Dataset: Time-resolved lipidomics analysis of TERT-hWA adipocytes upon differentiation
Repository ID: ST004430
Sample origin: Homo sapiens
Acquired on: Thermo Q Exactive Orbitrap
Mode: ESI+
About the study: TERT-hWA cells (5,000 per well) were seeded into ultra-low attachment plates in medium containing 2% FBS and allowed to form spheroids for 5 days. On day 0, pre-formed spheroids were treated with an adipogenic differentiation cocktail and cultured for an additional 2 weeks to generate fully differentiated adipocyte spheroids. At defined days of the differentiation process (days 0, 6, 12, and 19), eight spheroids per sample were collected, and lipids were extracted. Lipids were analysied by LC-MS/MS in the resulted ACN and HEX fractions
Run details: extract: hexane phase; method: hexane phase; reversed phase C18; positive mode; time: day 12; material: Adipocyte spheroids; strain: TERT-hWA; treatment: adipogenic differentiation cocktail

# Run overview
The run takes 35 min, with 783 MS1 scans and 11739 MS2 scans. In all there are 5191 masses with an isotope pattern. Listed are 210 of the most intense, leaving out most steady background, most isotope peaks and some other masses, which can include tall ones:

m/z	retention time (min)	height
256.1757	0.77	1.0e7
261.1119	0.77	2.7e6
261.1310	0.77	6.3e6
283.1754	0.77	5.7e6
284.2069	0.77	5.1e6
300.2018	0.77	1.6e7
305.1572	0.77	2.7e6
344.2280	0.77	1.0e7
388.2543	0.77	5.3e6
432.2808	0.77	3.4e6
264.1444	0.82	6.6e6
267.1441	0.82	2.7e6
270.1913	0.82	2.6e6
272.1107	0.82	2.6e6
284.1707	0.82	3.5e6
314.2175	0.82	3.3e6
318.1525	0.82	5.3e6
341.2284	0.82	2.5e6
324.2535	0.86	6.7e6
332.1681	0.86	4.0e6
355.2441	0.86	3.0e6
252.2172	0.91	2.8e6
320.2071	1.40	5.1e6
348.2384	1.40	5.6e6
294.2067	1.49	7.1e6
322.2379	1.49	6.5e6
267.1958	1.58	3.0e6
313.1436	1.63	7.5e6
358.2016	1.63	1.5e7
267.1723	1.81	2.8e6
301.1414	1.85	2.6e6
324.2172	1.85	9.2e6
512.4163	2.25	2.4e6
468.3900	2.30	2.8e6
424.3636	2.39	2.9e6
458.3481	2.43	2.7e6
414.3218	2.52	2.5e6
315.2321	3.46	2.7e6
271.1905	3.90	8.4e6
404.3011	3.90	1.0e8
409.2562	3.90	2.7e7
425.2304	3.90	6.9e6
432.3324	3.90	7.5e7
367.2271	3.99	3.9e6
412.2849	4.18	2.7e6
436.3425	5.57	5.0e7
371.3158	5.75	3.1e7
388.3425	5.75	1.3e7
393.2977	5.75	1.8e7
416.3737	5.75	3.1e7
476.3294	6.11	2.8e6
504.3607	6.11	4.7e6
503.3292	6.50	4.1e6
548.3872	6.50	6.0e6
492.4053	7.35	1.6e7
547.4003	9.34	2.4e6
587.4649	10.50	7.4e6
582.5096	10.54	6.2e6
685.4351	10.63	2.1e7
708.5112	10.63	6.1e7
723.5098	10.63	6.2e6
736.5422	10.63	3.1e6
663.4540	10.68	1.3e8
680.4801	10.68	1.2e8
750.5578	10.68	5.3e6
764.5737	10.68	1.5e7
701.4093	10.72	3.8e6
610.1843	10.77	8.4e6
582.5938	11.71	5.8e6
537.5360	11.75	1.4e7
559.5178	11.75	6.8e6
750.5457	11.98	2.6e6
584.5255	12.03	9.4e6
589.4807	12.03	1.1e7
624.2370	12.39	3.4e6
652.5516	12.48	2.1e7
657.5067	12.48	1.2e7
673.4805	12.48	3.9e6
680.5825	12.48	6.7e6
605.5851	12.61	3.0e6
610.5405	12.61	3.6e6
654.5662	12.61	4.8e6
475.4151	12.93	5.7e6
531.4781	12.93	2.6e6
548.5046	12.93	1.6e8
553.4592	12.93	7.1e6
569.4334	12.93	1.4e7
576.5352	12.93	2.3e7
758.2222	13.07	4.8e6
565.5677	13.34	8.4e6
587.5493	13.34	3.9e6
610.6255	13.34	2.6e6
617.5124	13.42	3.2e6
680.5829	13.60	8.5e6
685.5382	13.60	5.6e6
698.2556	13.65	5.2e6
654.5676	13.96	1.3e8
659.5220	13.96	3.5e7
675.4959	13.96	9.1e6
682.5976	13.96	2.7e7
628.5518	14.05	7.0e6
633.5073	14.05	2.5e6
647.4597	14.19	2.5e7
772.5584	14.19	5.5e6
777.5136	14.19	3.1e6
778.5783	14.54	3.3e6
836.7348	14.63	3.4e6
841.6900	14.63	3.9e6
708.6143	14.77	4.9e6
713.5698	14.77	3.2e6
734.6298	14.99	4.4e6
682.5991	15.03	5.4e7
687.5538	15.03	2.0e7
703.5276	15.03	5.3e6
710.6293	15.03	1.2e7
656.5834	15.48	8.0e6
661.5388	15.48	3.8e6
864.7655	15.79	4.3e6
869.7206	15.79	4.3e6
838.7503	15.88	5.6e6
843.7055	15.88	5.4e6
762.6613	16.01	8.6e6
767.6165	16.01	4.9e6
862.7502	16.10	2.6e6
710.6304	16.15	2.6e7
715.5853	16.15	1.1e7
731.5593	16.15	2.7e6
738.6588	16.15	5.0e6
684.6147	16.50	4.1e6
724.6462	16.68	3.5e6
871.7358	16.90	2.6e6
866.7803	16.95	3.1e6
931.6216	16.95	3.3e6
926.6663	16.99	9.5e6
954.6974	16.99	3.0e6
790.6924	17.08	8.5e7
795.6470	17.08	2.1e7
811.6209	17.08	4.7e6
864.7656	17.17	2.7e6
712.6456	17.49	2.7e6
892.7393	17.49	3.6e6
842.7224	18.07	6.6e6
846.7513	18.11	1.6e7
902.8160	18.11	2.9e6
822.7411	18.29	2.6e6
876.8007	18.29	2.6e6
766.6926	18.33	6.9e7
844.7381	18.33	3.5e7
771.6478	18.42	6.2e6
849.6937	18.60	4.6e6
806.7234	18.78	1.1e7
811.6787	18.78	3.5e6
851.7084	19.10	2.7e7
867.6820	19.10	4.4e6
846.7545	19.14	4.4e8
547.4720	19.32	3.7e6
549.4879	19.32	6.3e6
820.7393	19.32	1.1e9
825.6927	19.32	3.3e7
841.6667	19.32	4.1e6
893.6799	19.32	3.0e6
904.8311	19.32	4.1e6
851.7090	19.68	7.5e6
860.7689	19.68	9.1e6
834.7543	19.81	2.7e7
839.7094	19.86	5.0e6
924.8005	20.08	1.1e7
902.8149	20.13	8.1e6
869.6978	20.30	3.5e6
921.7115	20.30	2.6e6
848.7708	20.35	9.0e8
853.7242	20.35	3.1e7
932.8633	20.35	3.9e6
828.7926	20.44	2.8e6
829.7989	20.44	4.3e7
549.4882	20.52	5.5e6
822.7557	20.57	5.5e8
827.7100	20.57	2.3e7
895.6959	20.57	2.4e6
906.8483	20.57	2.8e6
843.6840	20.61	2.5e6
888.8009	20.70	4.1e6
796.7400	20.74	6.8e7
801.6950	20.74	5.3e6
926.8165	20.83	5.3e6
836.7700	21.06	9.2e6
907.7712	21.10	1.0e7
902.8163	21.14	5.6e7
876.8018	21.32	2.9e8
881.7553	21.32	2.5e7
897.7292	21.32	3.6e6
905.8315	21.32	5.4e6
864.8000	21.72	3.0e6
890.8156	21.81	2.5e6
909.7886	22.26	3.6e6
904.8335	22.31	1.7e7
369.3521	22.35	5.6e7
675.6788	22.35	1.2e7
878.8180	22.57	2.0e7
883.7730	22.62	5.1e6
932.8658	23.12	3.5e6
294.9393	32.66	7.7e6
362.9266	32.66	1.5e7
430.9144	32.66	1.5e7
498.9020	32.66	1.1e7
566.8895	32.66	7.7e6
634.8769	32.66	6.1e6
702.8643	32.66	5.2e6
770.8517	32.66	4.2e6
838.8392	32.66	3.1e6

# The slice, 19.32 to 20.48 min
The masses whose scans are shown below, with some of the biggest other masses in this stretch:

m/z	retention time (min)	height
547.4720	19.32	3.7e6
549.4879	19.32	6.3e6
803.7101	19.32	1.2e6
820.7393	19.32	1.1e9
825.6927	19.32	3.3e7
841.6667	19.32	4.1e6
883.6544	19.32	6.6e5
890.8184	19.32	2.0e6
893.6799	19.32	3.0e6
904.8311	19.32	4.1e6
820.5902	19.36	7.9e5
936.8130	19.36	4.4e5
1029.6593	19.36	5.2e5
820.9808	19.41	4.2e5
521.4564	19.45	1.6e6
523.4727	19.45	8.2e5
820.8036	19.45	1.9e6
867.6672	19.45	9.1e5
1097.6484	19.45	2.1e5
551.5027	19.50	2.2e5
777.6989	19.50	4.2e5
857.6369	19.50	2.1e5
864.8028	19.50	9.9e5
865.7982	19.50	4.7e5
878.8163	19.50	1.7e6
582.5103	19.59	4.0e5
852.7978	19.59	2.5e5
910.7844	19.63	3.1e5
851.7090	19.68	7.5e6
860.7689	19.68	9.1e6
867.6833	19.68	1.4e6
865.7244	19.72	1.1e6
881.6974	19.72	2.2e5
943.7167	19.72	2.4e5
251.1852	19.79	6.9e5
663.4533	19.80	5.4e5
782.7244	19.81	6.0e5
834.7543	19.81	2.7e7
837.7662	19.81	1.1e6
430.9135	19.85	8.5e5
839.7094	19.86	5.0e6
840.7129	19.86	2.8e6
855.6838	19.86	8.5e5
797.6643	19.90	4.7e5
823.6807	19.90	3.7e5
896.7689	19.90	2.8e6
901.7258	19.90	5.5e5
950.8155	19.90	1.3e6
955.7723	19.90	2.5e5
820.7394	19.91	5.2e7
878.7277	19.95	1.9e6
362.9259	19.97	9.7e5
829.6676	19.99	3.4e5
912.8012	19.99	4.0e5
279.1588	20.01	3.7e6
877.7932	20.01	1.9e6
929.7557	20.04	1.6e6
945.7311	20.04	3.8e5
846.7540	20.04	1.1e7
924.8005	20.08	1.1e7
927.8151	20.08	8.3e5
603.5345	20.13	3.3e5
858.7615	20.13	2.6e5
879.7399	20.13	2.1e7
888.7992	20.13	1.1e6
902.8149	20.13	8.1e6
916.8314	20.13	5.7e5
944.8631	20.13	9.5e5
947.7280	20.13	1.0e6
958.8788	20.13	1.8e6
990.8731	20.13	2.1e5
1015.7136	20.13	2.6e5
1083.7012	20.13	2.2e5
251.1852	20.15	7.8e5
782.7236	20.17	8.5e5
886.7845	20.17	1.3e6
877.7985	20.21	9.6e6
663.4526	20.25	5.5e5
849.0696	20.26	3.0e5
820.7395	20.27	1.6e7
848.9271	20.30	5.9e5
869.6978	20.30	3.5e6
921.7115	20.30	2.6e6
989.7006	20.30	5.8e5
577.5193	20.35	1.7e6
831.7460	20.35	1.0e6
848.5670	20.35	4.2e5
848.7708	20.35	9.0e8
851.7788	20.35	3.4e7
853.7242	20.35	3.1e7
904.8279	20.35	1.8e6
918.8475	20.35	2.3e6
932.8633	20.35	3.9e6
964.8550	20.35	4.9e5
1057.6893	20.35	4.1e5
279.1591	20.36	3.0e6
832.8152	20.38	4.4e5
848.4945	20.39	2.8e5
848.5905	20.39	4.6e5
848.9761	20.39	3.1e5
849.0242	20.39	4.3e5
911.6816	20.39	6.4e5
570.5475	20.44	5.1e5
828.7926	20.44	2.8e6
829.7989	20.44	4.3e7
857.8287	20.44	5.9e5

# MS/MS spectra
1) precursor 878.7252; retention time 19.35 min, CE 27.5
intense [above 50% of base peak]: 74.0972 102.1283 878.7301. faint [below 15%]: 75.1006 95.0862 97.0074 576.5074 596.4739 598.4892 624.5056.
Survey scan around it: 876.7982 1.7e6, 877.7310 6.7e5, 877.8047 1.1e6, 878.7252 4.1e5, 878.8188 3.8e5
Ion formula probably C55H98NaO6+. What was isolated is the M+1 isotope of that ion.

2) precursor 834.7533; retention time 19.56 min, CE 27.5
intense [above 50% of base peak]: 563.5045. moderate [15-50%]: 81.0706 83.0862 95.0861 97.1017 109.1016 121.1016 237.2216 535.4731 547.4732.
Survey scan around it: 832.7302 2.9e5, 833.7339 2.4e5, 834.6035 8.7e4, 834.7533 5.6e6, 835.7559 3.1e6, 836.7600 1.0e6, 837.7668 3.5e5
Lipid: TG 49:2 (C52H96O6, [M+NH4]+).
Peak formulas, by exact mass: m/z 563.5045 C36H67O4+; m/z 547.4732 C35H63O4+; m/z 535.4731 C34H63O4+; m/z 237.2216 C16H29O+; m/z 121.1016 C9H13+; m/z 109.1016 C8H13+; m/z 97.1017 C7H13+; m/z 95.0861 C7H11+; m/z 83.0862 C6H11+; m/z 81.0706 C6H9+

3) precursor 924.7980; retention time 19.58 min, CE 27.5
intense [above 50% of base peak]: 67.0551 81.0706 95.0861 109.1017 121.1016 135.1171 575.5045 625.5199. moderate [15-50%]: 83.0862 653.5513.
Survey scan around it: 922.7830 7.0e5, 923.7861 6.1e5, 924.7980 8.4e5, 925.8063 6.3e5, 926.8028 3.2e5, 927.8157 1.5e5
Composition C59H106NO6+; not identified further. (p = 0.99). Likely class: Glycerolipids.
Peak formulas, by exact mass: m/z 653.5513 C43H73O4+; m/z 625.5199 C41H69O4+; m/z 575.5045 C37H67O4+; m/z 135.1171 C10H15+; m/z 121.1016 C9H13+; m/z 109.1017 C8H13+; m/z 95.0861 C7H11+; m/z 83.0862 C6H11+; m/z 81.0706 C6H9+; m/z 67.0551 C5H7+

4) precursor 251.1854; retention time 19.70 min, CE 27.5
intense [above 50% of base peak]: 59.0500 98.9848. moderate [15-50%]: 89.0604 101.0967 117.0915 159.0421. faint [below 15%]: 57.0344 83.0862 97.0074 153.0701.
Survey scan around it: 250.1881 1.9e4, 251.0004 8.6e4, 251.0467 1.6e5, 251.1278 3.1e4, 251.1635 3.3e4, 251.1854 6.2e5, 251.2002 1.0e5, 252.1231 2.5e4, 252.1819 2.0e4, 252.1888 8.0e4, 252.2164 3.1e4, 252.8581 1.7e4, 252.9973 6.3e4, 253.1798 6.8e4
Ion C12H27O5+, likely [M+H]+ of C12H26O5; structure open. (p = 0.98). Likely class: Organooxygen compounds.
Candidates for C12H26O5 [M+H]+, with the chance of each: Tetrapropylene glycol, CC(O)COC(C)COC(C)COC(C)CO: 31%; 1-[2-[2-(2-hydroxypropoxy)propoxy]propoxy]propan-2-ol, CC(O)COCC(C)OCC(C)OCC(C)O: 6%; 3-[3-[3-(3-hydroxypropoxy)propoxy]propoxy]propan-1-ol, OCCCOCCCOCCCOCCCO: 5%; CC(O)COC(C)COCC(C)OCC(C)O: 3%; something else: 55%
Peak formulas, by exact mass: m/z 117.0915 C6H13O2+; m/z 101.0967 C6H13O+; m/z 89.0604 C4H9O2+; m/z 83.0862 C6H11+; m/z 59.0500 C3H7O+; m/z 57.0344 C3H5O+

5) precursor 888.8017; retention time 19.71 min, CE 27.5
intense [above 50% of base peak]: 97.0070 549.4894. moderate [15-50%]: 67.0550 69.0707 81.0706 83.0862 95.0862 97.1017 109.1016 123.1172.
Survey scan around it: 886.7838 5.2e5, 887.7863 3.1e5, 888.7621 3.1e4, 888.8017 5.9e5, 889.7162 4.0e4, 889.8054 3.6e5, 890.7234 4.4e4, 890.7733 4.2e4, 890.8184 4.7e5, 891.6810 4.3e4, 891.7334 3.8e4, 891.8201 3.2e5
Composition C56H106NO6+; not identified further. (p = 0.97).
Peak formulas, by exact mass: m/z 549.4894 C35H65O4+; m/z 123.1172 C9H15+; m/z 109.1016 C8H13+; m/z 97.1017 C7H13+; m/z 95.0862 C7H11+; m/z 83.0862 C6H11+; m/z 81.0706 C6H9+; m/z 69.0707 C5H9+; m/z 67.0550 C5H7+

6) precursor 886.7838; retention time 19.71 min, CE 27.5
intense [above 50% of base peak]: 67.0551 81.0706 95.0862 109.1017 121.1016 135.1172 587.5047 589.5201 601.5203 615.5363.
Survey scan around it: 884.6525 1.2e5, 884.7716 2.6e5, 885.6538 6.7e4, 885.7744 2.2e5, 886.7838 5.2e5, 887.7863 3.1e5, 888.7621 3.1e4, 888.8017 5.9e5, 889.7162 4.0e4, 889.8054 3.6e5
Lipid: TG 53:4 (C56H100O6, [M+NH4]+).
Peak formulas, by exact mass: m/z 615.5363 C40H71O4+; m/z 601.5203 C39H69O4+; m/z 589.5201 C38H69O4+; m/z 587.5047 C38H67O4+; m/z 135.1172 C10H15+; m/z 121.1016 C9H13+; m/z 109.1017 C8H13+; m/z 95.0862 C7H11+; m/z 81.0706 C6H9+; m/z 67.0551 C5H7+

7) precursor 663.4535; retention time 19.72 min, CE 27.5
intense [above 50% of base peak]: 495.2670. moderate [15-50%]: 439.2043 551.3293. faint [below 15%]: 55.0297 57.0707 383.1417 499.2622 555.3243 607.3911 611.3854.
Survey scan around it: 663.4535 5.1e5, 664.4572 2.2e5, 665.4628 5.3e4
[M+H]+, C42H63O4P, CC(C)(C)c1ccc(OP(=O)(Oc2ccc(C(C)(C)C)cc2C(C)(C)C)Oc2ccc(C(C)(C)C)cc2C(C)(C)C)c(C(C)(C)C)c1, Tris(2,4-di-tert-butylphenyl)phosphate [level 2] No standard was run, so an isomer is possible. Belongs to Organic phosphoric acids and derivatives.
Peak formulas, by exact mass: m/z 607.3911 C38H56O4P+ (C4H8 lost); m/z 551.3293 C34H48O4P+; m/z 495.2670 C30H40O4P+; m/z 439.2043 C26H32O4P+; m/z 383.1417 C22H24O4P+

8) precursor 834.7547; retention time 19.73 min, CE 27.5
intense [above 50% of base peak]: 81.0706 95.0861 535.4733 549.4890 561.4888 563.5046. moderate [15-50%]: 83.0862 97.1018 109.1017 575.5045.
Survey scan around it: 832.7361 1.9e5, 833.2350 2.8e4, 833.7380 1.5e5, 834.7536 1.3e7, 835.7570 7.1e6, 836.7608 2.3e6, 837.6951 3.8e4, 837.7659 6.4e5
Lipid: TG 49:2 (C52H96O6, [M+NH4]+).
Peak formulas, by exact mass: m/z 575.5045 C37H67O4+; m/z 563.5046 C36H67O4+; m/z 561.4888 C36H65O4+; m/z 549.4890 C35H65O4+; m/z 535.4733 C34H63O4+; m/z 109.1017 C8H13+; m/z 97.1018 C7H13+; m/z 95.0861 C7H11+; m/z 83.0862 C6H11+; m/z 81.0706 C6H9+

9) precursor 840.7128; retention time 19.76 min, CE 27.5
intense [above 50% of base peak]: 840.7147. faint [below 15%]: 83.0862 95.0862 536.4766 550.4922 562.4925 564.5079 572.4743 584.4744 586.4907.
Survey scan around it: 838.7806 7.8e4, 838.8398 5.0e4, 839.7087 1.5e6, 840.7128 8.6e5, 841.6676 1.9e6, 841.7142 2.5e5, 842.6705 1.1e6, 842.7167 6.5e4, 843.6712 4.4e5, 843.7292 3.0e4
Ion formula probably C52H96NaO6+. What was isolated is the M+1 isotope of that ion. (p = 0.85)

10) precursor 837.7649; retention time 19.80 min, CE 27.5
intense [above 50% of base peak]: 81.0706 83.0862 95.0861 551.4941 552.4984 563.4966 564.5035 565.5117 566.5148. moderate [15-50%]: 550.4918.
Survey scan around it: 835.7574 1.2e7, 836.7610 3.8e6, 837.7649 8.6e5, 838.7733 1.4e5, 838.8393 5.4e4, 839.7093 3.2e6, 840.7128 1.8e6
Composition C51H101N2O6+; not identified further. This ion alone may not settle the call. (p = 0.98).
Peak formulas, by exact mass: m/z 566.5148 C35H68NO4+; m/z 564.5035 C35H66NO4+; m/z 95.0861 C7H11+; m/z 83.0862 C6H11+; m/z 81.0706 C6H9+

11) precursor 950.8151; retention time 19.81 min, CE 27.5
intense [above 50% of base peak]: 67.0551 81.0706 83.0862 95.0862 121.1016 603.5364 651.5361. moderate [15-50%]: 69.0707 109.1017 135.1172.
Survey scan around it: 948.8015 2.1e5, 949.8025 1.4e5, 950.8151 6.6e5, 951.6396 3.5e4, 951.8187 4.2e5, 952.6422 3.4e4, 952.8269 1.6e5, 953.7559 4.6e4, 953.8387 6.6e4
Level 3: TG 58:7 | C61H104O6 | [M+NH4]+. Only the total of carbons and double bonds is known.
Peak formulas, by exact mass: m/z 651.5361 C43H71O4+; m/z 603.5364 C39H71O4+; m/z 135.1172 C10H15+; m/z 121.1016 C9H13+; m/z 109.1017 C8H13+; m/z 95.0862 C7H11+; m/z 83.0862 C6H11+; m/z 81.0706 C6H9+; m/z 69.0707 C5H9+; m/z 67.0551 C5H7+

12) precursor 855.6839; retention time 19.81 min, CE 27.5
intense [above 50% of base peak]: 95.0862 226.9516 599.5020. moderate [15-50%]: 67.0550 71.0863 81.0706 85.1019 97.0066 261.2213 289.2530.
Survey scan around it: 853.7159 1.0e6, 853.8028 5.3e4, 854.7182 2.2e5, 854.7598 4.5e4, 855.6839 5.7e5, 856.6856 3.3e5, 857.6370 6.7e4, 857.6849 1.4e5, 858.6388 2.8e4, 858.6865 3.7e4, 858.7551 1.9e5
This mass peaks at the same time as that of scan 2, and together they fit one molecule, C52H96O6, as [M+NH4]+ there and [M+K]+ here. The ion is then C52H96KO6+.
Peak formulas, by exact mass: m/z 289.2530 C20H33O+; m/z 261.2213 C18H29O+; m/z 95.0862 C7H11+; m/z 85.1019 C6H13+; m/z 81.0706 C6H9+; m/z 71.0863 C5H11+; m/z 67.0550 C5H7+

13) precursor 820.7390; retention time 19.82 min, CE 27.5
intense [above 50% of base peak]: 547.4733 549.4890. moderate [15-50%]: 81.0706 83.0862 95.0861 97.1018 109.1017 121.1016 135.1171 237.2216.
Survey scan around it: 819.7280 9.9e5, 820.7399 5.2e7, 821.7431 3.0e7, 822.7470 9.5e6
Lipid: TG 48:2 (C51H94O6, [M+NH4]+).
Peak formulas, by exact mass: m/z 549.4890 C35H65O4+; m/z 547.4733 C35H63O4+; m/z 237.2216 C16H29O+; m/z 135.1171 C10H15+; m/z 121.1016 C9H13+; m/z 109.1017 C8H13+; m/z 97.1018 C7H13+; m/z 95.0861 C7H11+; m/z 83.0862 C6H11+; m/z 81.0706 C6H9+

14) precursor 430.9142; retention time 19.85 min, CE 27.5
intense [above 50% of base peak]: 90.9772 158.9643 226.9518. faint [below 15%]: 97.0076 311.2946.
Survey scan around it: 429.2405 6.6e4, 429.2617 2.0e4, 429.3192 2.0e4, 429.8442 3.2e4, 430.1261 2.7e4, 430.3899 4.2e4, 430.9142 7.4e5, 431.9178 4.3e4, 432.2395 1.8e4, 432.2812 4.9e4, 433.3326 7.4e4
Likely salt cluster ion. (p = 0.84)

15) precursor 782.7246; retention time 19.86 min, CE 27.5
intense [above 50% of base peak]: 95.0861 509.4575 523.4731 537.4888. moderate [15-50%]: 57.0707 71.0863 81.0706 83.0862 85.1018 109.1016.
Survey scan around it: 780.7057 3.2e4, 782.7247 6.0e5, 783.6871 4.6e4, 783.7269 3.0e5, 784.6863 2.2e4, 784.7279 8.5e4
triacylglycerol; TG 45:0; C48H92O6; [M+NH4]+.
Peak formulas, by exact mass: m/z 537.4888 C34H65O4+; m/z 523.4731 C33H63O4+; m/z 509.4575 C32H61O4+; m/z 109.1016 C8H13+; m/z 95.0861 C7H11+; m/z 85.1018 C6H13+; m/z 83.0862 C6H11+; m/z 81.0706 C6H9+; m/z 71.0863 C5H11+; m/z 57.0707 C4H9+

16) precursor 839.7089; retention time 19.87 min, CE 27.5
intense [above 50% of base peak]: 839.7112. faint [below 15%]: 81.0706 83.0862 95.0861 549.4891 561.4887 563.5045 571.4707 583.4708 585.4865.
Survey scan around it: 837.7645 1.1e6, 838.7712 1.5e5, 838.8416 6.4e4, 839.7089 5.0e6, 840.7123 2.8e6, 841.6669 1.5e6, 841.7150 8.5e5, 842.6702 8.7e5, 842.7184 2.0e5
This mass peaks at the same time as that of scan 2, and together they fit one molecule, C52H96O6, as [M+NH4]+ there and [M+Na]+ here. So this ion is probably C52H96NaO6+.
Peak formulas, by exact mass: m/z 839.7112 C52H96NaO6+ (precursor); m/z 585.4865 C36H66NaO4+; m/z 583.4708 C36H64NaO4+; m/z 571.4707 C35H64NaO4+; m/z 95.0861 C7H11+; m/z 83.0862 C6H11+; m/z 81.0706 C6H9+

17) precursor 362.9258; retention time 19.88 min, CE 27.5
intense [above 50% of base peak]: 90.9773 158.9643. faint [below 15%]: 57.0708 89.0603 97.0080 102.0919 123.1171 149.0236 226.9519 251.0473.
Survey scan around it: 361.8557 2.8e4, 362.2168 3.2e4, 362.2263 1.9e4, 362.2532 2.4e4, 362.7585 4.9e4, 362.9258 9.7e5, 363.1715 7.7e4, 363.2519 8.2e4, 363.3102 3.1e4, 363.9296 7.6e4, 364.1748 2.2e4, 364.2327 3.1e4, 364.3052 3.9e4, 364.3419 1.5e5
Likely salt cluster ion. (p = 0.94)

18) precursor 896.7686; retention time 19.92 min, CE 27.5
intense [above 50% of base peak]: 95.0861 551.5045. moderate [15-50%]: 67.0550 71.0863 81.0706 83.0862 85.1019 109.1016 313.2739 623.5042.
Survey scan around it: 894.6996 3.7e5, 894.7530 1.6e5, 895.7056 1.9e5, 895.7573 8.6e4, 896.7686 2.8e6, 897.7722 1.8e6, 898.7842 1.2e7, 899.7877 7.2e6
Ion C57H102NO6+, likely [M+NH4]+ of C57H98O6; structure open. (p = 0.99).
Peak formulas, by exact mass: m/z 623.5042 C41H67O4+; m/z 551.5045 C35H67O4+; m/z 313.2739 C19H37O3+; m/z 109.1016 C8H13+; m/z 95.0861 C7H11+; m/z 85.1019 C6H13+; m/z 83.0862 C6H11+; m/z 81.0706 C6H9+; m/z 71.0863 C5H11+; m/z 67.0550 C5H7+

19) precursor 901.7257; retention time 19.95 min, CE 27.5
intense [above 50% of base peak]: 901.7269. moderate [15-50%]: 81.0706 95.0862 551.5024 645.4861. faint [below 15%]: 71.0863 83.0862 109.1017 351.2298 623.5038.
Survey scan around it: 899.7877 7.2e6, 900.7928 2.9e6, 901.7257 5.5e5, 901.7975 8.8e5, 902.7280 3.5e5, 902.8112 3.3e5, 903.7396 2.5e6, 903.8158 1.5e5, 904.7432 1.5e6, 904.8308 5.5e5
Comes out with scan 18, and together they fit one molecule, C57H98O6, as [M+NH4]+ there and [M+Na]+ here. The ion is then C57H98NaO6+.
Peak formulas, by exact mass: m/z 901.7269 C57H98NaO6+ (precursor); m/z 645.4861 C41H66NaO4+; m/z 551.5024 C33H68NaO4+; m/z 351.2298 C22H32NaO2+; m/z 109.1017 C8H13+; m/z 95.0862 C7H11+; m/z 83.0862 C6H11+; m/z 81.0706 C6H9+; m/z 71.0863 C5H11+

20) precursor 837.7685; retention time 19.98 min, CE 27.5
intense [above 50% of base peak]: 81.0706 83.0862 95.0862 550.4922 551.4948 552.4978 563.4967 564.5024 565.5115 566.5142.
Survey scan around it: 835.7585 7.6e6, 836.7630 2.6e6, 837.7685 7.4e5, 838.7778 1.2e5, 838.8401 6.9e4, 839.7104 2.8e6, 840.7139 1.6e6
Composition C51H101N2O6+; not identified further. This ion alone may not settle the call. (p = 0.96).
Peak formulas, by exact mass: m/z 566.5142 C35H68NO4+; m/z 564.5024 C35H66NO4+; m/z 95.0862 C7H11+; m/z 83.0862 C6H11+; m/z 81.0706 C6H9+

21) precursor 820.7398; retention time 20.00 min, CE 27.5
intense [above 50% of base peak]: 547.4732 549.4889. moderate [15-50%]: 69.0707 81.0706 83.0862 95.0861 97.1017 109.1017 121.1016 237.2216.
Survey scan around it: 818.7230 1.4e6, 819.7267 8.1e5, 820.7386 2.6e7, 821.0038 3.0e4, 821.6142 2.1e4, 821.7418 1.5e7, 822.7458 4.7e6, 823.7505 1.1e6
Lipid: TG 48:2 (C51H94O6, [M+NH4]+).
Peak formulas, by exact mass: m/z 549.4889 C35H65O4+; m/z 547.4732 C35H63O4+; m/z 237.2216 C16H29O+; m/z 121.1016 C9H13+; m/z 109.1017 C8H13+; m/z 97.1017 C7H13+; m/z 95.0861 C7H11+; m/z 83.0862 C6H11+; m/z 81.0706 C6H9+; m/z 69.0707 C5H9+

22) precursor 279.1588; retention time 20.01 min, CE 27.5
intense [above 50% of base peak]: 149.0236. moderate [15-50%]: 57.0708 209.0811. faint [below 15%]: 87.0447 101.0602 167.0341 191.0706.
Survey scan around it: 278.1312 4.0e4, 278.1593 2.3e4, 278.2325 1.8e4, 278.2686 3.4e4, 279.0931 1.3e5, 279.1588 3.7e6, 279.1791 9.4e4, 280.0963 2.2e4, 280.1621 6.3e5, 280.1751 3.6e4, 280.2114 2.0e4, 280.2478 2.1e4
Ion C16H23O4+, likely [M+H]+ of C16H22O4; structure open. (p = 0.96). Likely class: Benzene and substituted derivatives.
Candidates for C16H22O4 [M+H]+, with the chance of each: 2-O-pentan-2-yl 1-O-propyl benzene-1,2-dicarboxylate, CCCOC(=O)c1ccccc1C(=O)OC(C)CCC: 6%; Dibutyl phthalate, CCCCOC(=O)c1ccccc1C(=O)OCCCC: 4%; Diisobutyl phthalate, CC(C)COC(=O)c1ccccc1C(=O)OCC(C)C: 3%; something else: 87%
Peak formulas, by exact mass: m/z 209.0811 C11H13O4+ (C5H10 lost); m/z 191.0706 C11H11O3+ (C5H12O lost); m/z 167.0341 C8H7O4+; m/z 149.0236 C8H5O3+; m/z 57.0708 C4H9+

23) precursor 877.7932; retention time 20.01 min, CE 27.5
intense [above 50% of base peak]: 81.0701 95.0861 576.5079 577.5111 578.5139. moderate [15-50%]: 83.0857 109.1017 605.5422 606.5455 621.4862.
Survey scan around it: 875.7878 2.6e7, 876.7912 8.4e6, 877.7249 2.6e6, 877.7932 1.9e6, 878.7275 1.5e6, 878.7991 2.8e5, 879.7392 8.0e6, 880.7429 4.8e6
Composition C54H105N2O6+; not identified further. This ion alone may not settle the call. (p = 0.97).
Peak formulas, by exact mass: m/z 606.5455 C38H72NO4+; m/z 605.5422 C38H71NO4+•; m/z 577.5111 C36H67NO4+•; m/z 109.1017 C8H13+; m/z 95.0861 C7H11+; m/z 83.0857 C6H11+; m/z 81.0701 C6H9+

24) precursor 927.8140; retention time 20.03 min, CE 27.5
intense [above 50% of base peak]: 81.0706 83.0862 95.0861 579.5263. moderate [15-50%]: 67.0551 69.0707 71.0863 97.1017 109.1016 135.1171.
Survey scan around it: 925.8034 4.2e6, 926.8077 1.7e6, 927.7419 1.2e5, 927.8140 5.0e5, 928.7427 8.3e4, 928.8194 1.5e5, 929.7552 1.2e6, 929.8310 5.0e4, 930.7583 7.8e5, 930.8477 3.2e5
Composition C58H107N2O6+; not identified further. This ion alone may not settle the call. (p = 0.94).
Peak formulas, by exact mass: m/z 579.5263 C39H67N2O+; m/z 135.1171 C10H15+; m/z 109.1016 C8H13+; m/z 97.1017 C7H13+; m/z 95.0861 C7H11+; m/z 83.0862 C6H11+; m/z 81.0706 C6H9+; m/z 71.0863 C5H11+; m/z 69.0707 C5H9+; m/z 67.0551 C5H7+

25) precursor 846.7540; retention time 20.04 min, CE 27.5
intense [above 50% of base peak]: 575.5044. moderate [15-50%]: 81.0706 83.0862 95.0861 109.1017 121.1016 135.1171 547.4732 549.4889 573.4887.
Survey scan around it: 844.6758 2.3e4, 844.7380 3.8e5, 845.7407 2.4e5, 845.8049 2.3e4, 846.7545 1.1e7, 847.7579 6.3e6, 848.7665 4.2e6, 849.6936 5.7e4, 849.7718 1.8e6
[M+NH4]+ of TG 50:3, C53H96O6 (rule-based lipid annotation). Sum composition; the individual chains are not resolved.
Peak formulas, by exact mass: m/z 575.5044 C37H67O4+; m/z 573.4887 C37H65O4+; m/z 549.4889 C35H65O4+; m/z 547.4732 C35H63O4+; m/z 135.1171 C10H15+; m/z 121.1016 C9H13+; m/z 109.1017 C8H13+; m/z 95.0861 C7H11+; m/z 83.0862 C6H11+; m/z 81.0706 C6H9+

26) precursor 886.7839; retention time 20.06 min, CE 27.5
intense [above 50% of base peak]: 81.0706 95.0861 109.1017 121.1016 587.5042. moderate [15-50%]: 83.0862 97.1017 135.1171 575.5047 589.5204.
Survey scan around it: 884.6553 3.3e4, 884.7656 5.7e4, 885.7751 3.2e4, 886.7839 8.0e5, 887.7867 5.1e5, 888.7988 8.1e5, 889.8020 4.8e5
triacylglycerol; TG 53:4; C56H100O6; [M+NH4]+. Only the total of carbons and double bonds is known.
Peak formulas, by exact mass: m/z 589.5204 C38H69O4+; m/z 587.5042 C38H67O4+; m/z 575.5047 C37H67O4+; m/z 135.1171 C10H15+; m/z 121.1016 C9H13+; m/z 109.1017 C8H13+; m/z 97.1017 C7H13+; m/z 95.0861 C7H11+; m/z 83.0862 C6H11+; m/z 81.0706 C6H9+

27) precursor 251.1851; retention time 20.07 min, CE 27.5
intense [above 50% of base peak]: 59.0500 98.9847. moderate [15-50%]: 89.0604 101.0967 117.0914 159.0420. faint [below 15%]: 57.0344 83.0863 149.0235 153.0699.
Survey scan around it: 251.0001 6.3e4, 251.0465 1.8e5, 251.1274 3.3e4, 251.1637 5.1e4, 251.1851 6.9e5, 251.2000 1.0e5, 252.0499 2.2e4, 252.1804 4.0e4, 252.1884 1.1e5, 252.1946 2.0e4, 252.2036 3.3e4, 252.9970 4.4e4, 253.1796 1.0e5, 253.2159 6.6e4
Ion C12H27O5+, likely [M+H]+ of C12H26O5; structure open. (p = 0.98). Likely class: Organooxygen compounds.
Candidates for C12H26O5 [M+H]+, with the chance of each: Tetrapropylene glycol, CC(O)COC(C)COC(C)COC(C)CO: 31%; 1-[2-[2-(2-hydroxypropoxy)propoxy]propoxy]propan-2-ol, CC(O)COCC(C)OCC(C)OCC(C)O: 6%; 3-[3-[3-(3-hydroxypropoxy)propoxy]propoxy]propan-1-ol, OCCCOCCCOCCCOCCCO: 5%; CC(O)COC(C)COCC(C)OCC(C)O: 3%; something else: 55%
Peak formulas, by exact mass: m/z 117.0914 C6H13O2+; m/z 101.0967 C6H13O+; m/z 89.0604 C4H9O2+; m/z 83.0863 C6H11+; m/z 59.0500 C3H7O+; m/z 57.0344 C3H5O+

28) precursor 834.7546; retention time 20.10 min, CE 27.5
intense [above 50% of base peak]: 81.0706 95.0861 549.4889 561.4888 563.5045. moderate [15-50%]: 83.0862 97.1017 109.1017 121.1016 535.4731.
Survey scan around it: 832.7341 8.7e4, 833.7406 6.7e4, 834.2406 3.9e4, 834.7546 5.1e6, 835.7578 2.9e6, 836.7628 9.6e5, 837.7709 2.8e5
Lipid: TG 49:2 (C52H96O6, [M+NH4]+).
Peak formulas, by exact mass: m/z 563.5045 C36H67O4+; m/z 561.4888 C36H65O4+; m/z 549.4889 C35H65O4+; m/z 535.4731 C34H63O4+; m/z 121.1016 C9H13+; m/z 109.1017 C8H13+; m/z 97.1017 C7H13+; m/z 95.0861 C7H11+; m/z 83.0862 C6H11+; m/z 81.0706 C6H9+

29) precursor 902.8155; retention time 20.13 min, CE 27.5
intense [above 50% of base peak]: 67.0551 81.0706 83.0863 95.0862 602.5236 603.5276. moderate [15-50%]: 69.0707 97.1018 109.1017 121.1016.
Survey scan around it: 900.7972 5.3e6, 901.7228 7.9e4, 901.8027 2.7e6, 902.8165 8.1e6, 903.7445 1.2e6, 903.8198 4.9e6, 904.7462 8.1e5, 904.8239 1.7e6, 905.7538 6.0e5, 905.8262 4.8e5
Composition C57H108NO6+; not identified further. (p = 1.00).
Peak formulas, by exact mass: m/z 603.5276 C38H69NO4+•; m/z 121.1016 C9H13+; m/z 109.1017 C8H13+; m/z 97.1018 C7H13+; m/z 95.0862 C7H11+; m/z 83.0863 C6H11+; m/z 81.0706 C6H9+; m/z 69.0707 C5H9+; m/z 67.0551 C5H7+

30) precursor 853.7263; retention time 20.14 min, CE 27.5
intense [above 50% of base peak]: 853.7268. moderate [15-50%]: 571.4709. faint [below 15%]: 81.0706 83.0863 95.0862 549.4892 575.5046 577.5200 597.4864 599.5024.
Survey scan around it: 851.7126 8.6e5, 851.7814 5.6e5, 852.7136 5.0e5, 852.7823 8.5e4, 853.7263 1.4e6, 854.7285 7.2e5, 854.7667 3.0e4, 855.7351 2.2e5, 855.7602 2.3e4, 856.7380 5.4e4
Ion C53H98NaO6+, likely [M+Na]+ of C53H98O6; structure open. (p = 0.95). Likely class: Glycerolipids.
Peak formulas, by exact mass: m/z 853.7268 C53H98NaO6+ (precursor); m/z 599.5024 C37H68NaO4+; m/z 597.4864 C37H66NaO4+; m/z 571.4709 C35H64NaO4+; m/z 95.0862 C7H11+; m/z 83.0863 C6H11+; m/z 81.0706 C6H9+

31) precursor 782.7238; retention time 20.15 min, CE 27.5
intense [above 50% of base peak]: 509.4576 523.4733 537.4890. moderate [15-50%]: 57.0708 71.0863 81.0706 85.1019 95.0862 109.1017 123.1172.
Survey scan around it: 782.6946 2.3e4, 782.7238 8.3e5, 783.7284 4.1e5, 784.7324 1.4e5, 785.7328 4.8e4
Lipid: TG 45:0 (C48H92O6, [M+NH4]+). Sum composition; the individual chains are not resolved.
Peak formulas, by exact mass: m/z 537.4890 C34H65O4+; m/z 523.4733 C33H63O4+; m/z 509.4576 C32H61O4+; m/z 123.1172 C9H15+; m/z 109.1017 C8H13+; m/z 95.0862 C7H11+; m/z 85.1019 C6H13+; m/z 81.0706 C6H9+; m/z 71.0863 C5H11+; m/z 57.0708 C4H9+

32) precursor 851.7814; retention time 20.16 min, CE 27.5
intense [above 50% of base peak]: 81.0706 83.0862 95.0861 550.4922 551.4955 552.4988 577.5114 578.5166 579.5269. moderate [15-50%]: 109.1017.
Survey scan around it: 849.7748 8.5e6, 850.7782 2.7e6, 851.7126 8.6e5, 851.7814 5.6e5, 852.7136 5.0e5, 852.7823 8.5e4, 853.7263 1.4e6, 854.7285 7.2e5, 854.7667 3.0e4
Composition C52H103N2O6+; not identified further. This ion alone may not settle the call. (p = 0.95).
Peak formulas, by exact mass: m/z 578.5166 C36H68NO4+; m/z 577.5114 C36H67NO4+•; m/z 552.4988 C34H66NO4+; m/z 109.1017 C8H13+; m/z 95.0861 C7H11+; m/z 83.0862 C6H11+; m/z 81.0706 C6H9+

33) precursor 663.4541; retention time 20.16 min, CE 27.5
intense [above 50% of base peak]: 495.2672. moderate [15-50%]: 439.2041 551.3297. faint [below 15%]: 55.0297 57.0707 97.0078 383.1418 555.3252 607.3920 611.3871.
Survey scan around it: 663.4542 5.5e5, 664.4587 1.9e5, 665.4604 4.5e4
[M+H]+, C42H63O4P, CC(C)(C)c1ccc(OP(=O)(Oc2ccc(C(C)(C)C)cc2C(C)(C)C)Oc2ccc(C(C)(C)C)cc2C(C)(C)C)c(C(C)(C)C)c1, Tris(2,4-di-tert-butylphenyl)phosphate [level 2].
Peak formulas, by exact mass: m/z 607.3920 C38H56O4P+ (C4H8 lost); m/z 551.3297 C34H48O4P+; m/z 495.2672 C30H40O4P+; m/z 439.2041 C26H32O4P+; m/z 383.1418 C22H24O4P+

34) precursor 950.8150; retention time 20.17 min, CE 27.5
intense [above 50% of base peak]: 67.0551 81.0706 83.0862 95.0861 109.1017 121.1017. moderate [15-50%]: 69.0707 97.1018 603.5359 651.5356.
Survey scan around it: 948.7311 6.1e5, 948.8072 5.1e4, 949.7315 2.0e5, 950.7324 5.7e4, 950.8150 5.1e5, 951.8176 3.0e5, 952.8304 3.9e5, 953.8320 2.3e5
Composition C61H108NO6+; not identified further. (p = 1.00).
Peak formulas, by exact mass: m/z 651.5356 C43H71O4+; m/z 603.5359 C39H71O4+; m/z 121.1017 C9H13+; m/z 109.1017 C8H13+; m/z 97.1018 C7H13+; m/z 95.0861 C7H11+; m/z 83.0862 C6H11+; m/z 81.0706 C6H9+; m/z 69.0707 C5H9+; m/z 67.0551 C5H7+

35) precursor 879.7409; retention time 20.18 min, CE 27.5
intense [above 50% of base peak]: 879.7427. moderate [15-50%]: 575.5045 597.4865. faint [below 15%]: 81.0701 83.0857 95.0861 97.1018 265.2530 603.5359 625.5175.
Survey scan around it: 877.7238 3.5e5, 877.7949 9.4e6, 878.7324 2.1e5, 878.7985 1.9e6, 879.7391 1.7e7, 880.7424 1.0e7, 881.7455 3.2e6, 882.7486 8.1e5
Ion C55H100NaO6+, likely [M+Na]+ of C55H100O6; structure open. (p = 0.88).
Peak formulas, by exact mass: m/z 879.7427 C55H100NaO6+ (precursor); m/z 625.5175 C39H70NaO4+; m/z 597.4865 C37H66NaO4+; m/z 265.2530 C18H33O+; m/z 97.1018 C7H13+; m/z 95.0861 C7H11+; m/z 83.0857 C6H11+; m/z 81.0701 C6H9+

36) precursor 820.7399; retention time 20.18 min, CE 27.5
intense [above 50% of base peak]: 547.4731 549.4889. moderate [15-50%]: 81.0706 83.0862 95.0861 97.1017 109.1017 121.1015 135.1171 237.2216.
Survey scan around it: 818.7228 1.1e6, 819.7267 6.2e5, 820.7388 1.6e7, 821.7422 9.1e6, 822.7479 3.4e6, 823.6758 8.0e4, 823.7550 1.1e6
[M+NH4]+ of TG 48:2, C51H94O6 (rule-based lipid annotation). Sum composition; the individual chains are not resolved.
Peak formulas, by exact mass: m/z 549.4889 C35H65O4+; m/z 547.4731 C35H63O4+; m/z 237.2216 C16H29O+; m/z 135.1171 C10H15+; m/z 121.1015 C9H13+; m/z 109.1017 C8H13+; m/z 97.1017 C7H13+; m/z 95.0861 C7H11+; m/z 83.0862 C6H11+; m/z 81.0706 C6H9+

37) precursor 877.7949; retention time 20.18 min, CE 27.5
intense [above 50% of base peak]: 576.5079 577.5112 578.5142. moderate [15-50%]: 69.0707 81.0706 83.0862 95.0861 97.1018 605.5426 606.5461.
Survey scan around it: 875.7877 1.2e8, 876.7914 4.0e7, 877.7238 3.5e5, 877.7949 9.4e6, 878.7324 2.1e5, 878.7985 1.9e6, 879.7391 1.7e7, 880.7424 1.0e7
Composition C54H105N2O6+; not identified further. This ion alone may not settle the call. (p = 0.94).
Peak formulas, by exact mass: m/z 606.5461 C38H72NO4+; m/z 605.5426 C38H71NO4+•; m/z 578.5142 C36H68NO4+; m/z 577.5112 C36H67NO4+•; m/z 97.1018 C7H13+; m/z 95.0861 C7H11+; m/z 83.0862 C6H11+; m/z 81.0706 C6H9+; m/z 69.0707 C5H9+

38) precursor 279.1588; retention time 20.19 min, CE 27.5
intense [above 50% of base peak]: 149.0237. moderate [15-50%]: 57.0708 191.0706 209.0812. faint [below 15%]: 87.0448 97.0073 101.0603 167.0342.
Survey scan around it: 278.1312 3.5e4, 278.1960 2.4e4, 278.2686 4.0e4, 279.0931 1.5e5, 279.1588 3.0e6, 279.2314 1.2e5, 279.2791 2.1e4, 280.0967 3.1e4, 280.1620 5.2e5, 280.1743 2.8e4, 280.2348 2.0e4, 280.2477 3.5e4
Ion C16H23O4+, likely [M+H]+ of C16H22O4; structure open. (p = 0.96). Likely class: Benzene and substituted derivatives.
Candidates for C16H22O4 [M+H]+, with the chance of each: 2-O-pentan-2-yl 1-O-propyl benzene-1,2-dicarboxylate, CCCOC(=O)c1ccccc1C(=O)OC(C)CCC: 6%; Dibutyl phthalate, CCCCOC(=O)c1ccccc1C(=O)OCCCC: 4%; Diisobutyl phthalate, CC(C)COC(=O)c1ccccc1C(=O)OCC(C)C: 3%; something else: 87%
Peak formulas, by exact mass: m/z 209.0812 C11H13O4+ (C5H10 lost); m/z 191.0706 C11H11O3+ (C5H12O lost); m/z 167.0342 C8H7O4+; m/z 149.0237 C8H5O3+; m/z 57.0708 C4H9+

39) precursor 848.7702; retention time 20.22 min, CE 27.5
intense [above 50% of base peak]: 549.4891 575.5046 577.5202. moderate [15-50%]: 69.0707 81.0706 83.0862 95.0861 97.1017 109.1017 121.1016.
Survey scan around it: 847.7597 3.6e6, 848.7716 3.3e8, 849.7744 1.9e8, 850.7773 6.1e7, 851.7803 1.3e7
Elutes with scan 30, and together they fit one molecule, C53H98O6, as [M+Na]+ there and [M+NH4]+ here. Lipid: TG 50:2 (C53H98O6, [M+NH4]+).
Peak formulas, by exact mass: m/z 577.5202 C37H69O4+; m/z 575.5046 C37H67O4+; m/z 549.4891 C35H65O4+; m/z 121.1016 C9H13+; m/z 109.1017 C8H13+; m/z 97.1017 C7H13+; m/z 95.0861 C7H11+; m/z 83.0862 C6H11+; m/z 81.0706 C6H9+; m/z 69.0707 C5H9+

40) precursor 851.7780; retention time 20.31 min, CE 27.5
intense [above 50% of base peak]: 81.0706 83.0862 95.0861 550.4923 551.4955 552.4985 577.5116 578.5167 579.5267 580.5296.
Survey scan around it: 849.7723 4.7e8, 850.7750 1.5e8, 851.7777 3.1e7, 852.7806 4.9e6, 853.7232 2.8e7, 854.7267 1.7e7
Composition C52H103N2O6+; not identified further. This ion alone may not settle the call. (p = 0.92).
Peak formulas, by exact mass: m/z 578.5167 C36H68NO4+; m/z 577.5116 C36H67NO4+•; m/z 552.4985 C34H66NO4+; m/z 95.0861 C7H11+; m/z 83.0862 C6H11+; m/z 81.0706 C6H9+

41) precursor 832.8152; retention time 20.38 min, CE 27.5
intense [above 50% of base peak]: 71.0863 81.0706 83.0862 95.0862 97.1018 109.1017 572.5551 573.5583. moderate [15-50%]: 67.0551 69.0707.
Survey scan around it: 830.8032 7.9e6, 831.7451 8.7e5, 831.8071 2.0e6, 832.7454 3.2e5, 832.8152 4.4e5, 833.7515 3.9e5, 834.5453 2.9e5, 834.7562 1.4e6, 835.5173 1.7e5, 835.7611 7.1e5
By mass alone: 109.1017 C8H13+, 97.1018 C7H13+, 95.0862 C7H11+, 83.0862 C6H11+, 81.0706 C6H9+, 71.0863 C5H11+, 69.0707 C5H9+, 67.0551 C5H7+. No formula scored well. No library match.

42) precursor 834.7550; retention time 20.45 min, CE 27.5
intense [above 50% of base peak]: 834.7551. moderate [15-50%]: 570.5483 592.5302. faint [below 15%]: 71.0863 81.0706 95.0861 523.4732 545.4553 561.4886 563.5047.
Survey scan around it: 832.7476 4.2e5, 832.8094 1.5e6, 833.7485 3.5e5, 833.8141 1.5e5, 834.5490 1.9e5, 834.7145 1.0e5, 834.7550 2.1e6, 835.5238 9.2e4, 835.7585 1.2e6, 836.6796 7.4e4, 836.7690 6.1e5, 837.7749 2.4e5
Composition C52H100NO6+; not identified further. (p = 0.97). Likely class: Glycerolipids.
Peak formulas, by exact mass: m/z 834.7551 C52H100NO6+ (precursor); m/z 592.5302 C37H70NO4+; m/z 570.5483 C35H72NO4+; m/z 563.5047 C36H67O4+; m/z 561.4886 C36H65O4+; m/z 523.4732 C33H63O4+; m/z 95.0861 C7H11+; m/z 81.0706 C6H9+; m/z 71.0863 C5H11+

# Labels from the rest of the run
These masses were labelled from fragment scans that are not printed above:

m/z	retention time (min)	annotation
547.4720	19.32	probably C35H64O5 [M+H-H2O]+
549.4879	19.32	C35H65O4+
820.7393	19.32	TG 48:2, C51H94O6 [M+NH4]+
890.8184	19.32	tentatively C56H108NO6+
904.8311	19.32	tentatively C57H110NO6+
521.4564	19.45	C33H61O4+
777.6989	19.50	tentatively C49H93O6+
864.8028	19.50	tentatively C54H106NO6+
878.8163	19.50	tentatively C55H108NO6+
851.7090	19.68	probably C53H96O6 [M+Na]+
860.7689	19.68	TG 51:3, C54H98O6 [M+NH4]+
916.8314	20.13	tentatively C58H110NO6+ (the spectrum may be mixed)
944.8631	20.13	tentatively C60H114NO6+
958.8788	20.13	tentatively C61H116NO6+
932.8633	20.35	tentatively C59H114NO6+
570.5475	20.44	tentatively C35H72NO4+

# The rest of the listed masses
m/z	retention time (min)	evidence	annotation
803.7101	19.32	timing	probably [M+H]+ of the molecule that gives 820.7393 (TG 48:2)
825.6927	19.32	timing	probably [M+Na]+ of the molecule that gives 820.7393 (TG 48:2)
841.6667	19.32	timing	probably [M+K]+ of the molecule that gives 820.7393 (TG 48:2)
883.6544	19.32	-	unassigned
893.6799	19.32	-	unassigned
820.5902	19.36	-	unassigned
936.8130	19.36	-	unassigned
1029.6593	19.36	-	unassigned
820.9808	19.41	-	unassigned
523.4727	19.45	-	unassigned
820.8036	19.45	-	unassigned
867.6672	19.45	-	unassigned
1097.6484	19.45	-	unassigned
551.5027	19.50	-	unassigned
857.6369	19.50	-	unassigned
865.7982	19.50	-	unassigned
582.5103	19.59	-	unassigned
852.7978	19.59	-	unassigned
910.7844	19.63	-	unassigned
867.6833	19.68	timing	probably [M+K]+ of the molecule that gives 851.7090 (C53H96O6)
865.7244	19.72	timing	probably [M+Na]+ of the molecule that gives 860.7689 (TG 51:3)
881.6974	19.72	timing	probably [M+K]+ of the molecule that gives 860.7689 (TG 51:3)
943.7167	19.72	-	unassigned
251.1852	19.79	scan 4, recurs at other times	probably C12H26O5 [M+H]+ (perhaps background, or a peak's tail)
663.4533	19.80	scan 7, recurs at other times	putatively Tris(2,4-di-tert-butylphenyl)phosphate, C42H63O4P [M+H]+, usually a lab contaminant (perhaps background, or a peak's tail)
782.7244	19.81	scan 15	TG 45:0, C48H92O6 [M+NH4]+
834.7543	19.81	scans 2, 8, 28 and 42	TG 49:2, C52H96O6 [M+NH4]+
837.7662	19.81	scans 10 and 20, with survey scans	probably an isotope peak of 834.7543, and not the ion that its scan alone suggests
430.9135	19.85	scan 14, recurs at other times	probably a salt cluster ion (perhaps background, or a peak's tail)
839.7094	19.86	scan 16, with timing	probably [M+Na]+ of the molecule that gives 834.7543 (TG 49:2)
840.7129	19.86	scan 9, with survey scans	probably an isotope peak of 839.7094
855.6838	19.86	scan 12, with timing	probably [M+K]+ of the molecule that gives 834.7543 (TG 49:2)
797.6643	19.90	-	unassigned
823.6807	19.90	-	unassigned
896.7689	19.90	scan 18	probably C57H98O6 [M+NH4]+
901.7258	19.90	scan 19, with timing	probably [M+Na]+ of the molecule that gives 896.7689 (C57H98O6)
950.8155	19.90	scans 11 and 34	TG 58:7, C61H104O6 [M+NH4]+
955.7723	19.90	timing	probably [M+Na]+ of the molecule that gives 950.8155 (TG 58:7)
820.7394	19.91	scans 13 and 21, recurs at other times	TG 48:2, C51H94O6 [M+NH4]+ (perhaps background, or a peak's tail)
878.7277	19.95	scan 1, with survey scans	probably an isotope peak of 877.7253
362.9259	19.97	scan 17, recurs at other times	probably a salt cluster ion (perhaps background, or a peak's tail)
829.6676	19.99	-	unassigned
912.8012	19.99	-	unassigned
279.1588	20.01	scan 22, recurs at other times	probably C16H22O4 [M+H]+ (perhaps background, or a peak's tail)
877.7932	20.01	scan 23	probably C54H105N2O6+
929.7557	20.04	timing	probably [M+Na]+ of the molecule that gives 924.8005 (C59H102O6)
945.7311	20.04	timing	probably [M+K]+ of the molecule that gives 924.8005 (C59H102O6)
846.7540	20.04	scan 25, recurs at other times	TG 50:3, C53H96O6 [M+NH4]+ (perhaps background, or a peak's tail)
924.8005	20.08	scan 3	C59H106NO6+, which with 929.7557 and 945.7311 fits [M+NH4]+ of C59H102O6
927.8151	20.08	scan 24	probably C58H107N2O6+
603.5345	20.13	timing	probably an in-source fragment of the molecule that gives 879.7399 (C55H100O6)
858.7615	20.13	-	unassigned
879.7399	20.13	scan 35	probably C55H100O6 [M+Na]+
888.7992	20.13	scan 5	C56H106NO6+
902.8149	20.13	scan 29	C57H108NO6+
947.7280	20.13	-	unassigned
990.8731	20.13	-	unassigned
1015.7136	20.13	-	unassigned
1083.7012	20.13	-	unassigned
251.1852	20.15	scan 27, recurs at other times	probably C12H26O5 [M+H]+ (perhaps background, or a peak's tail)
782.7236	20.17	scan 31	TG 45:0, C48H92O6 [M+NH4]+
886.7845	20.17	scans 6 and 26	TG 53:4, C56H100O6 [M+NH4]+
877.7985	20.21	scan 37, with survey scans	probably an isotope peak of 874.7855, and not the ion that its scan alone suggests
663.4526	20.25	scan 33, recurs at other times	putatively Tris(2,4-di-tert-butylphenyl)phosphate, C42H63O4P [M+H]+, usually a lab contaminant (perhaps background, or a peak's tail)
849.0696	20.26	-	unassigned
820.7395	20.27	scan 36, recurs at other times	TG 48:2, C51H94O6 [M+NH4]+ (perhaps background, or a peak's tail)
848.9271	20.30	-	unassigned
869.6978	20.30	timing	probably [M+K]+ of the molecule that gives 848.7708 (TG 50:2)
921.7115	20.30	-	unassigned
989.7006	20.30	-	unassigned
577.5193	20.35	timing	probably an in-source fragment of the molecule that gives 848.7708 (TG 50:2)
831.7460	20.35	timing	probably [M+H]+ of the molecule that gives 848.7708 (TG 50:2)
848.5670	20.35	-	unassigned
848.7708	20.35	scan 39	TG 50:2, C53H98O6 [M+NH4]+
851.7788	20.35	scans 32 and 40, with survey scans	probably an isotope peak of 848.7708, and not the ion that its scan alone suggests
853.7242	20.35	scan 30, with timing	probably [M+Na]+ of the molecule that gives 848.7708 (TG 50:2)
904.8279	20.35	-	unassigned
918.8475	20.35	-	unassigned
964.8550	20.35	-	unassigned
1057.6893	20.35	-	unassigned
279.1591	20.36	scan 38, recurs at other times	probably C16H22O4 [M+H]+ (perhaps background, or a peak's tail)
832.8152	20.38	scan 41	unassigned
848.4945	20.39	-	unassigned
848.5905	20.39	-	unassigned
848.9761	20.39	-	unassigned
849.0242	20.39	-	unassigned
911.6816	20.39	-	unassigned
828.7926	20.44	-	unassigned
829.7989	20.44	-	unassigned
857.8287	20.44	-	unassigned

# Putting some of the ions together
- At 19.32 min, 4 masses probably come from one molecule, TG 48:2 (C51H94O6): 820.7393 [M+NH4]+, 803.7101 [M+H]+, 825.6927 [M+Na]+ and 841.6667 [M+K]+.
- At 19.68 min, 3 masses probably come from one molecule, TG 51:3 (C54H98O6): 860.7689 [M+NH4]+, 865.7244 [M+Na]+ and 881.6974 [M+K]+.
- At 19.68 min, 2 masses probably come from one molecule, C53H96O6: 851.7090 [M+Na]+ and 867.6833 [M+K]+.
- At 19.81 min, 3 masses probably come from one molecule, TG 49:2 (C52H96O6): 834.7543 [M+NH4]+, 839.7094 [M+Na]+ and 855.6838 [M+K]+.
- At 19.90 min, 2 masses probably come from one molecule, TG 58:7 (C61H104O6): 950.8155 [M+NH4]+ and 955.7723 [M+Na]+.
- At 19.90 min, 2 masses probably come from one molecule, C57H98O6: 896.7689 [M+NH4]+ and 901.7258 [M+Na]+.
- At 20.08 min, 3 masses probably come from one molecule, C59H102O6: 924.8005 [M+NH4]+, 929.7557 [M+Na]+ and 945.7311 [M+K]+.
- At 20.13 min, 2 masses probably come from one molecule, C55H100O6: 879.7399 [M+Na]+ and 603.5345 fragment.
- At 20.35 min, 5 masses probably come from one molecule, TG 50:2 (C53H98O6): 848.7708 [M+NH4]+, 831.7460 [M+H]+, 853.7242 [M+Na]+, 869.6978 [M+K]+ and 577.5193 fragment.